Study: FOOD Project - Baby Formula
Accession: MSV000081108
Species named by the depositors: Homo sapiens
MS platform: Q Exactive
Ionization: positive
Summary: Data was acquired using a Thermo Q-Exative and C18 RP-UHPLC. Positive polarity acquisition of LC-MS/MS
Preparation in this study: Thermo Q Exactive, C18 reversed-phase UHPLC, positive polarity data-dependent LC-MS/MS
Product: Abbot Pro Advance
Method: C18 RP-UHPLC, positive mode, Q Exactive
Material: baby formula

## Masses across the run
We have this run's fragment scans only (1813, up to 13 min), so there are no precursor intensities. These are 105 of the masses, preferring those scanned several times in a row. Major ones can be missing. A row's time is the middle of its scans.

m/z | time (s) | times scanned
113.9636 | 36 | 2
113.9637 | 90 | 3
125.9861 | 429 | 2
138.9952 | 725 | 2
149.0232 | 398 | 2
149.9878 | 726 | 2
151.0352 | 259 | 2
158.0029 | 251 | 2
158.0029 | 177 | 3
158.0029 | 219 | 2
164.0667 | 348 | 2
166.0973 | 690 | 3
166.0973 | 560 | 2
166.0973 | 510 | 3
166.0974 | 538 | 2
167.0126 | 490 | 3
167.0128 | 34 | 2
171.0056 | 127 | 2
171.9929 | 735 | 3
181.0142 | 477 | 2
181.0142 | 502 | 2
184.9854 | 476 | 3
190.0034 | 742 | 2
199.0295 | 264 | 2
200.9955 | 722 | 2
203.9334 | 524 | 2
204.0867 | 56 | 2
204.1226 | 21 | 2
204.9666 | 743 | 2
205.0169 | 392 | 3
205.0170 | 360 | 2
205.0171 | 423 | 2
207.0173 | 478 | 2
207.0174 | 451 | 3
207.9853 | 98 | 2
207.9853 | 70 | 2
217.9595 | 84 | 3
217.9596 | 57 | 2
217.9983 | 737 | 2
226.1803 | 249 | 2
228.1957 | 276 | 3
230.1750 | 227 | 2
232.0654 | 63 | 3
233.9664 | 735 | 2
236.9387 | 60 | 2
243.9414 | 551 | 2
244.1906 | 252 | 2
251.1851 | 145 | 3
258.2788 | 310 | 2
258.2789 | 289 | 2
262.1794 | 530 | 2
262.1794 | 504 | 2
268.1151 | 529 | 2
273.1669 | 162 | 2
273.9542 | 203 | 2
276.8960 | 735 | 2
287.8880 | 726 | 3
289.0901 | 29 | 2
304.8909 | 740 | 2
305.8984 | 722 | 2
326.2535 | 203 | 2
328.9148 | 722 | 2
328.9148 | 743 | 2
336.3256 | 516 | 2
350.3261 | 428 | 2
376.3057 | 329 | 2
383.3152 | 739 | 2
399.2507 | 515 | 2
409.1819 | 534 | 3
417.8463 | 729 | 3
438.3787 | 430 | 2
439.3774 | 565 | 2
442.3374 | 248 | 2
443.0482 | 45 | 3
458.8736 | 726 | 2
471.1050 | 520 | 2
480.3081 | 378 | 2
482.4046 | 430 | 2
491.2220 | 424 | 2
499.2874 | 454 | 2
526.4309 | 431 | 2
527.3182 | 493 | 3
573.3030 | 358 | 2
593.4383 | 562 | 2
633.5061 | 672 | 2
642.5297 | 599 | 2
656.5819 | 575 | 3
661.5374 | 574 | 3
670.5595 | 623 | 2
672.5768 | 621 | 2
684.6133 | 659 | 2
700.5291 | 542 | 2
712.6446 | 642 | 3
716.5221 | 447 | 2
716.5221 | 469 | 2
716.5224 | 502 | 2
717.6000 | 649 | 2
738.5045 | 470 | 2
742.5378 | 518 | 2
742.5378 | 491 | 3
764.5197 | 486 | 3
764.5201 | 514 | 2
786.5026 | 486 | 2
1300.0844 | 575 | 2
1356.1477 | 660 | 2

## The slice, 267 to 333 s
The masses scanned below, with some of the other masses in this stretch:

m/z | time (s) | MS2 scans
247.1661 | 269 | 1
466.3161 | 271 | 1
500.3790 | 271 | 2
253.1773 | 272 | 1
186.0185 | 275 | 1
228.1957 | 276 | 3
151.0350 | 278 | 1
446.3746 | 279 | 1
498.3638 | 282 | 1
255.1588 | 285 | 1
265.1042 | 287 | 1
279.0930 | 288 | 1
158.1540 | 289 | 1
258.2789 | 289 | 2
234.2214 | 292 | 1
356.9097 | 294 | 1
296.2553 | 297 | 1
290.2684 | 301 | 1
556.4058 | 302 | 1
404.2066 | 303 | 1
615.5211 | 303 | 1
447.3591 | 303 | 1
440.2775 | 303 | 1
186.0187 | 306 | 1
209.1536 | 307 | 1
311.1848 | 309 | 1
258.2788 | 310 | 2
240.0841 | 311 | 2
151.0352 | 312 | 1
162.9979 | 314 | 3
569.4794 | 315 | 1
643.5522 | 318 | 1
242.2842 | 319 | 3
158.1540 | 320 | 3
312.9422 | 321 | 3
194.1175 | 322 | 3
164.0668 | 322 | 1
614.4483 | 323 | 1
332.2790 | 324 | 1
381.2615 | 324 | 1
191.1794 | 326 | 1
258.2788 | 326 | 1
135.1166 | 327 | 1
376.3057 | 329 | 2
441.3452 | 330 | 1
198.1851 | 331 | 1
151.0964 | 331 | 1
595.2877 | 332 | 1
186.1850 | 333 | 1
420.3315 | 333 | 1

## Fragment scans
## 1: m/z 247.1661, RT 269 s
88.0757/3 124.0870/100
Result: The ion is C12H19N6+. A better scan would help confirm this.
Annotated peaks: 124.0870 C6H10N3+

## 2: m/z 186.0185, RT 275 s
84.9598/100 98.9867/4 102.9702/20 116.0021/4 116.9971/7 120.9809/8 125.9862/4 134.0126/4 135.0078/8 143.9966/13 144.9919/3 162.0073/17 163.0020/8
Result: Probably not a sample metabolite as such: calcium adduct ion, CaC4H8N3O3+.

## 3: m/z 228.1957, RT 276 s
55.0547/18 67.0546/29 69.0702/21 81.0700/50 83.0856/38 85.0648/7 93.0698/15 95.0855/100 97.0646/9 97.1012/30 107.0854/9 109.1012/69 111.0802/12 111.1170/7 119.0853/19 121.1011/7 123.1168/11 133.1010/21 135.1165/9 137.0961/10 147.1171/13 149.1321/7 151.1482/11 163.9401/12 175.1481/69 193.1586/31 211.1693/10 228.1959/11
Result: The ion is C13H26NO2+. Class: Fatty Acyls.
Annotated peaks: 55.0547 C4H7+; 67.0546 C5H7+; 69.0702 C5H9+; 81.0700 C6H9+; 83.0856 C6H11+; 85.0648 C5H9O+; 93.0698 C7H9+; 95.0855 C7H11+; 97.0646 C6H9O+; 97.1012 C7H13+; 107.0854 C8H11+; 109.1012 C8H13+; 111.0802 C7H11O+; 111.1170 C8H15+; 119.0853 C9H11+; 121.1011 C9H13+; 123.1168 C9H15+; 133.1010 C10H13+; 135.1165 C10H15+; 147.1171 C11H15+; 149.1321 C11H17+; 151.1482 C11H19+ loss of C2H7NO2; 175.1481 C13H19+ loss of 2 H2O + NH3; 193.1586 C13H21O+ loss of H2O + NH3; 211.1693 C13H23O2+ loss of NH3; 228.1959 C13H26NO2+ precursor

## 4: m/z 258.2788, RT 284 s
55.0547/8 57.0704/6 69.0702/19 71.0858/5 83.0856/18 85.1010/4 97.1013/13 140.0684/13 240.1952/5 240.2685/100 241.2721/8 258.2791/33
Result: C16H36NO+; most likely C16H35NO as [M+H]+. No structure assigned.
Annotated peaks: 55.0547 C4H7+; 57.0704 C4H9+; 69.0702 C5H9+; 71.0858 C5H11+; 83.0856 C6H11+; 97.1013 C7H13+; 240.2685 C16H34N+ loss of H2O; 258.2791 C16H36NO+ precursor
Ranked candidates for C16H35NO [M+H]+: 1-aminohexadecan-2-ol, CCCCCCCCCCCCCCC(O)CN, p=0.22; CCCCCCCCCCCCC(O)CCCN (in silico), p=0.03; other, p=0.75

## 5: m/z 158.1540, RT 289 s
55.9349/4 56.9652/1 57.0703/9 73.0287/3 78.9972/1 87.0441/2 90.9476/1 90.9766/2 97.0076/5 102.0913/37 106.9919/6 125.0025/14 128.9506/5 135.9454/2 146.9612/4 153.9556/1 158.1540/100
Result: The ion is C9H20NO+.
Annotated peaks: 57.0703 C4H9+; 102.0913 C5H12NO+ loss of C4H8; 158.1540 C9H20NO+ precursor

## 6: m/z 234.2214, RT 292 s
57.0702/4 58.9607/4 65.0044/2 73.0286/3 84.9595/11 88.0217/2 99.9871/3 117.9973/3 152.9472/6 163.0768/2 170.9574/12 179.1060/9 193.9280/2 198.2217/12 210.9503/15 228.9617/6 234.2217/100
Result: Low-mass fragments fit 57.0702 C4H9+. No confident formula. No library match.

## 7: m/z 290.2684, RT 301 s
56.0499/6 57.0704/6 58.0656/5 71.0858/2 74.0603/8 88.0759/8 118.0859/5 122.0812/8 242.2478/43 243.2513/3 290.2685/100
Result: The ion is C16H36NO3+. Class: Organonitrogen compounds.
Annotated peaks: 56.0499 C3H6N+; 57.0704 C4H9+; 58.0656 C3H8N+; 71.0858 C5H11+; 74.0603 C3H8NO+; 88.0759 C4H10NO+; 118.0859 C5H12NO2+; 122.0812 C4H12NO3+; 242.2478 C15H32NO+ loss of CH4O2; 290.2685 C16H36NO3+ precursor

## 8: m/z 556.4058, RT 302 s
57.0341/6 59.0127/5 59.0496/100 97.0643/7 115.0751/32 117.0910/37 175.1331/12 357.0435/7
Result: C27H58NO10+; most likely C27H54O10 as [M+NH4]+. No structure assigned. Class: Organooxygen compounds.
Annotated peaks: 57.0341 C3H5O+; 59.0127 C2H3O2+; 59.0496 C3H7O+; 97.0643 C6H9O+; 115.0751 C6H11O2+; 117.0910 C6H13O2+; 175.1331 C9H19O3+
Ranked candidates for C27H54O10 [M+NH4]+: CC(O)COC(C)COC(C)COC(C)COC(C)COC(C)COC(C)COC(C)COCC1CO1 (in silico), p=0.11; CC(CO)OCC(C)OCC(C)OCC(C)OCC(C)OCC(C)OCC(C)OCC(C)OCC1CO1 (in silico), p=0.03; other, p=0.86

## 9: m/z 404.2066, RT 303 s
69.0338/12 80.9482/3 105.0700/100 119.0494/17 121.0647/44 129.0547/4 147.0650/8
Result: C22H30NO6+; most likely C22H26O6 as [M+NH4]+. No structure assigned.
Annotated peaks: 69.0338 C4H5O+; 105.0700 C8H9+; 119.0494 C8H7O+; 121.0647 C8H9O+; 129.0547 C6H9O3+; 147.0650 C6H11O4+
Ranked candidates for C22H26O6 [M+NH4]+: Cc1ccc(C2OC3COC(c4ccc(C)cc4)OC3C(C(O)CO)O2)cc1, p=0.47; Cc1ccc(C2OCC(C(O)C(O)C3COC(c4ccc(C)cc4)O3)O2)cc1, p=0.09; Cc1ccccc1C1OC2COC(c3ccccc3C)OC2C(C(O)CO)O1, p=0.04; Cc1ccc(C2OCC(C3OC(c4ccc(C)cc4)OC3C(O)CO)O2)cc1, p=0.03; other, p=0.37

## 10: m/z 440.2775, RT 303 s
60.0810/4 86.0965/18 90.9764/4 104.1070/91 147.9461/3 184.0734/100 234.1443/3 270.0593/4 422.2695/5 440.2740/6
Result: [M+H]+ of LPC 12:0, C20H42NO7P (rule-based lipid annotation). Branching and the place of the chain on the backbone are not determined.
Annotated peaks: 60.0810 C3H10N+; 86.0965 C5H12N+; 104.1070 C5H14NO+; 184.0734 C5H15NO4P+; 440.2740 C20H43NO7P+ precursor

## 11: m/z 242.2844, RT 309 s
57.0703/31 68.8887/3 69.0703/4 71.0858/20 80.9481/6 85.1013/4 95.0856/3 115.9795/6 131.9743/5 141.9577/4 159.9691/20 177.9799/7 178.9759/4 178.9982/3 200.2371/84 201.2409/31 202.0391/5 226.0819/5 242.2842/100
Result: The ion is C16H36N+. Class: Organonitrogen compounds.
Annotated peaks: 57.0703 C4H9+; 69.0703 C5H9+; 71.0858 C5H11+; 85.1013 C6H13+; 200.2371 C13H30N+ loss of C3H6; 242.2842 C16H36N+ precursor

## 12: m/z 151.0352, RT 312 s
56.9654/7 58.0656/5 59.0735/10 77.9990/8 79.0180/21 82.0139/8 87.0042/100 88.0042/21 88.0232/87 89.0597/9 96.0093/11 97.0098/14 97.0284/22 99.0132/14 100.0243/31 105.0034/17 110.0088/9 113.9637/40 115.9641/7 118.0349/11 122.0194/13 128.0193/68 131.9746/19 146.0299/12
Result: Probably not a sample metabolite as such: magnesium adduct ion, MgC5H7N2O2+.

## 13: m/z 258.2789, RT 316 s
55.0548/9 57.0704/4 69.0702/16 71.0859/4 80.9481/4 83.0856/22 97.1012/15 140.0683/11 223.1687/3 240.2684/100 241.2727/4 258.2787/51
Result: C16H36NO+; most likely C16H35NO as [M+H]+. No structure assigned.
Annotated peaks: 55.0548 C4H7+; 57.0704 C4H9+; 69.0702 C5H9+; 83.0856 C6H11+; 97.1012 C7H13+; 240.2684 C16H34N+ loss of H2O; 258.2787 C16H36NO+ precursor
Ranked candidates for C16H35NO [M+H]+: 1-aminohexadecan-2-ol, CCCCCCCCCCCCCCC(O)CN, p=0.22; CCCCCCCCCCCCC(O)CCCN (in silico), p=0.03; other, p=0.75

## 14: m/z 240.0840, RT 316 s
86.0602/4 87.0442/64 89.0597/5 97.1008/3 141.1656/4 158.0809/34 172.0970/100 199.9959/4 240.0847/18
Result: Low-mass fragments fit 172.0970 C8H14NO3+, 89.0597 C4H9O2+, 87.0442 C4H7O2+. Ranked ion formulas (unconfirmed): C9H15NNaO5+ 0.21. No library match.

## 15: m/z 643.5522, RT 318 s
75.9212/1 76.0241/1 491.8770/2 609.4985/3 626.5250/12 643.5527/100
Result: Reads as inorganic or metal-containing ion. A better scan would help confirm this.

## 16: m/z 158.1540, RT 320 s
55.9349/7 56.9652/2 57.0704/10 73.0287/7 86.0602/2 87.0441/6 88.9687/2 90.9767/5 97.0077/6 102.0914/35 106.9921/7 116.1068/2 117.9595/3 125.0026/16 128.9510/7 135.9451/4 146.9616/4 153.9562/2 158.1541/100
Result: C9H20NO+; most likely C9H19NO as [M+H]+. No structure assigned.

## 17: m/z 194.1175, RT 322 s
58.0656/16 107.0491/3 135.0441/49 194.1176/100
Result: [M]+ of C11H16NO2; best candidate, uncertain: (4-carboxyphenyl)methyl-trimethylazanium, C[N+](C)(C)Cc1ccc(C(=O)O)cc1.
Annotated peaks: 58.0656 C3H8N+; 107.0491 C7H7O+ loss of C4H9NO; 135.0441 C8H7O2+ loss of C3H9N; 194.1176 C11H16NO2+ precursor
Ranked candidates for C11H16NO2 [M]+: (4-carboxyphenyl)methyl-trimethylazanium, C[N+](C)(C)Cc1ccc(C(=O)O)cc1, p=0.58; (3-carboxyphenyl)methyl-trimethylazanium, C[N+](C)(C)Cc1cccc(C(=O)O)c1, p=0.06; other, p=0.36

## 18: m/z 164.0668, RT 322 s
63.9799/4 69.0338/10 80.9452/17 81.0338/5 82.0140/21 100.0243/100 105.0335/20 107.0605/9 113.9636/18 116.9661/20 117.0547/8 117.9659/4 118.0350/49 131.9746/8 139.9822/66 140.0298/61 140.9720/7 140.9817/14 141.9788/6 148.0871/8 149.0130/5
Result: Low-mass fragments fit 117.0547 C5H9O3+, 69.0338 C4H5O+. No confident formula. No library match.

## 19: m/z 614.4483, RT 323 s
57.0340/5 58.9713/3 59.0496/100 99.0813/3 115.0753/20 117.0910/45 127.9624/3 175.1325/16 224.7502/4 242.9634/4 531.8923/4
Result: C30H64NO11+; most likely C30H60O11 as [M+NH4]+. No structure assigned. Class: Organooxygen compounds.
Annotated peaks: 57.0340 C3H5O+; 59.0496 C3H7O+; 115.0753 C6H11O2+; 117.0910 C6H13O2+; 175.1325 C9H19O3+
Ranked candidates for C30H60O11 [M+NH4]+: CC(O)COC(C)COC(C)COC(C)COC(C)COC(C)COC(C)COC(C)COC(C)COCC1CO1 (in silico), p=0.16; CC(CO)OCC(C)OCC(C)OCC(C)OCC(C)OCC(C)OCC(C)OCC(C)OCC(C)OCC1CO1 (in silico), p=0.06; other, p=0.78

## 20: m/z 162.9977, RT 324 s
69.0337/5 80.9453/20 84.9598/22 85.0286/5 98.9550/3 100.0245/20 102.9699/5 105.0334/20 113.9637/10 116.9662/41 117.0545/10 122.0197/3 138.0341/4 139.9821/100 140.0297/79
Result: Reads as inorganic or metal-containing ion.

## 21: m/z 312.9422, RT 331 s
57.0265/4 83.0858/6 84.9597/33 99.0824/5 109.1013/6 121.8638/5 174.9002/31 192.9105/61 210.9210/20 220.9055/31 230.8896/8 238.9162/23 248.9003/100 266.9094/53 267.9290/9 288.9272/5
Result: Reads as inorganic or metal-containing ion.

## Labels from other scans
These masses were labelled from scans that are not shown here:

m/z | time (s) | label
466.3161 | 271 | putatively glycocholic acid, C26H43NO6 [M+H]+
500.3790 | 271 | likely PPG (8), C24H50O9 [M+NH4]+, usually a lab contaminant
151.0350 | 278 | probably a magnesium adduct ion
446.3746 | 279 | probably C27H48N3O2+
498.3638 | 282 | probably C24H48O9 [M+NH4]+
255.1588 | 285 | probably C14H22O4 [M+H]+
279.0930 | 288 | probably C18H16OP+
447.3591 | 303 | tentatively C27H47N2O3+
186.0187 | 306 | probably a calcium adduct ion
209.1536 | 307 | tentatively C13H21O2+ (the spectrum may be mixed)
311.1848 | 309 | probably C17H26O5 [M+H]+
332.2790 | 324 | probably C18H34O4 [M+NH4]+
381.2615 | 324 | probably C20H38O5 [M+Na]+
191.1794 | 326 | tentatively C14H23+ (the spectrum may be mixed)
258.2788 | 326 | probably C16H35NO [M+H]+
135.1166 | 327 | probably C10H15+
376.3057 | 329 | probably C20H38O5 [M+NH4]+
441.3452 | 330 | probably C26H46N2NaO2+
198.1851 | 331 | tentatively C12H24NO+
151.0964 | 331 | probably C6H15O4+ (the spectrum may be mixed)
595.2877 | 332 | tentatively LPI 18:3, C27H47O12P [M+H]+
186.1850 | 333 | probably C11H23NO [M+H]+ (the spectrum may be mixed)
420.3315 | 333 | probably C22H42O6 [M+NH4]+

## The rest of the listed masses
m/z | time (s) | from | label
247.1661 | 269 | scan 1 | probably C12H19N6+
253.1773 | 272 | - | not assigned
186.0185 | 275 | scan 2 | probably a calcium adduct ion
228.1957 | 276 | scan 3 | C13H26NO2+
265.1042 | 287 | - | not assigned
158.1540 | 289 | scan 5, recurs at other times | C9H20NO+ (perhaps background, or a peak's tail)
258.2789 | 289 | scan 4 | probably C16H35NO [M+H]+
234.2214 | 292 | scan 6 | not assigned
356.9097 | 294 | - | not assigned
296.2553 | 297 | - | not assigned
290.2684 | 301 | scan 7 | C16H36NO3+
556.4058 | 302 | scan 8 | probably C27H54O10 [M+NH4]+
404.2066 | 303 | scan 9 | probably C22H26O6 [M+NH4]+
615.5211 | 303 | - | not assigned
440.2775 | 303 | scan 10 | LPC 12:0, C20H42NO7P [M+H]+
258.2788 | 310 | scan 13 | probably C16H35NO [M+H]+
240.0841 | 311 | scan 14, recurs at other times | not assigned (perhaps background, or a peak's tail)
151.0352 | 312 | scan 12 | probably a magnesium adduct ion
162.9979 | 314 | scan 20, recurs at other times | probably an inorganic or metal-containing ion (perhaps background, or a peak's tail)
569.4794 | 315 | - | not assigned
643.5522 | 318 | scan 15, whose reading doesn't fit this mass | not assigned
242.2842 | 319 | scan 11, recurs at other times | C16H36N+ (perhaps background, or a peak's tail)
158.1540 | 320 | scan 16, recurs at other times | probably C9H19NO [M+H]+ (perhaps background, or a peak's tail)
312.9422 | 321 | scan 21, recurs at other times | probably an inorganic or metal-containing ion (perhaps background, or a peak's tail)
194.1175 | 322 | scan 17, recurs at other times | tentatively (4-carboxyphenyl)methyl-trimethylazanium, C11H16NO2 [M]+, usually a lab contaminant (perhaps background, or a peak's tail)
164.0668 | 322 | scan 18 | not assigned
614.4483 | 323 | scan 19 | probably C30H60O11 [M+NH4]+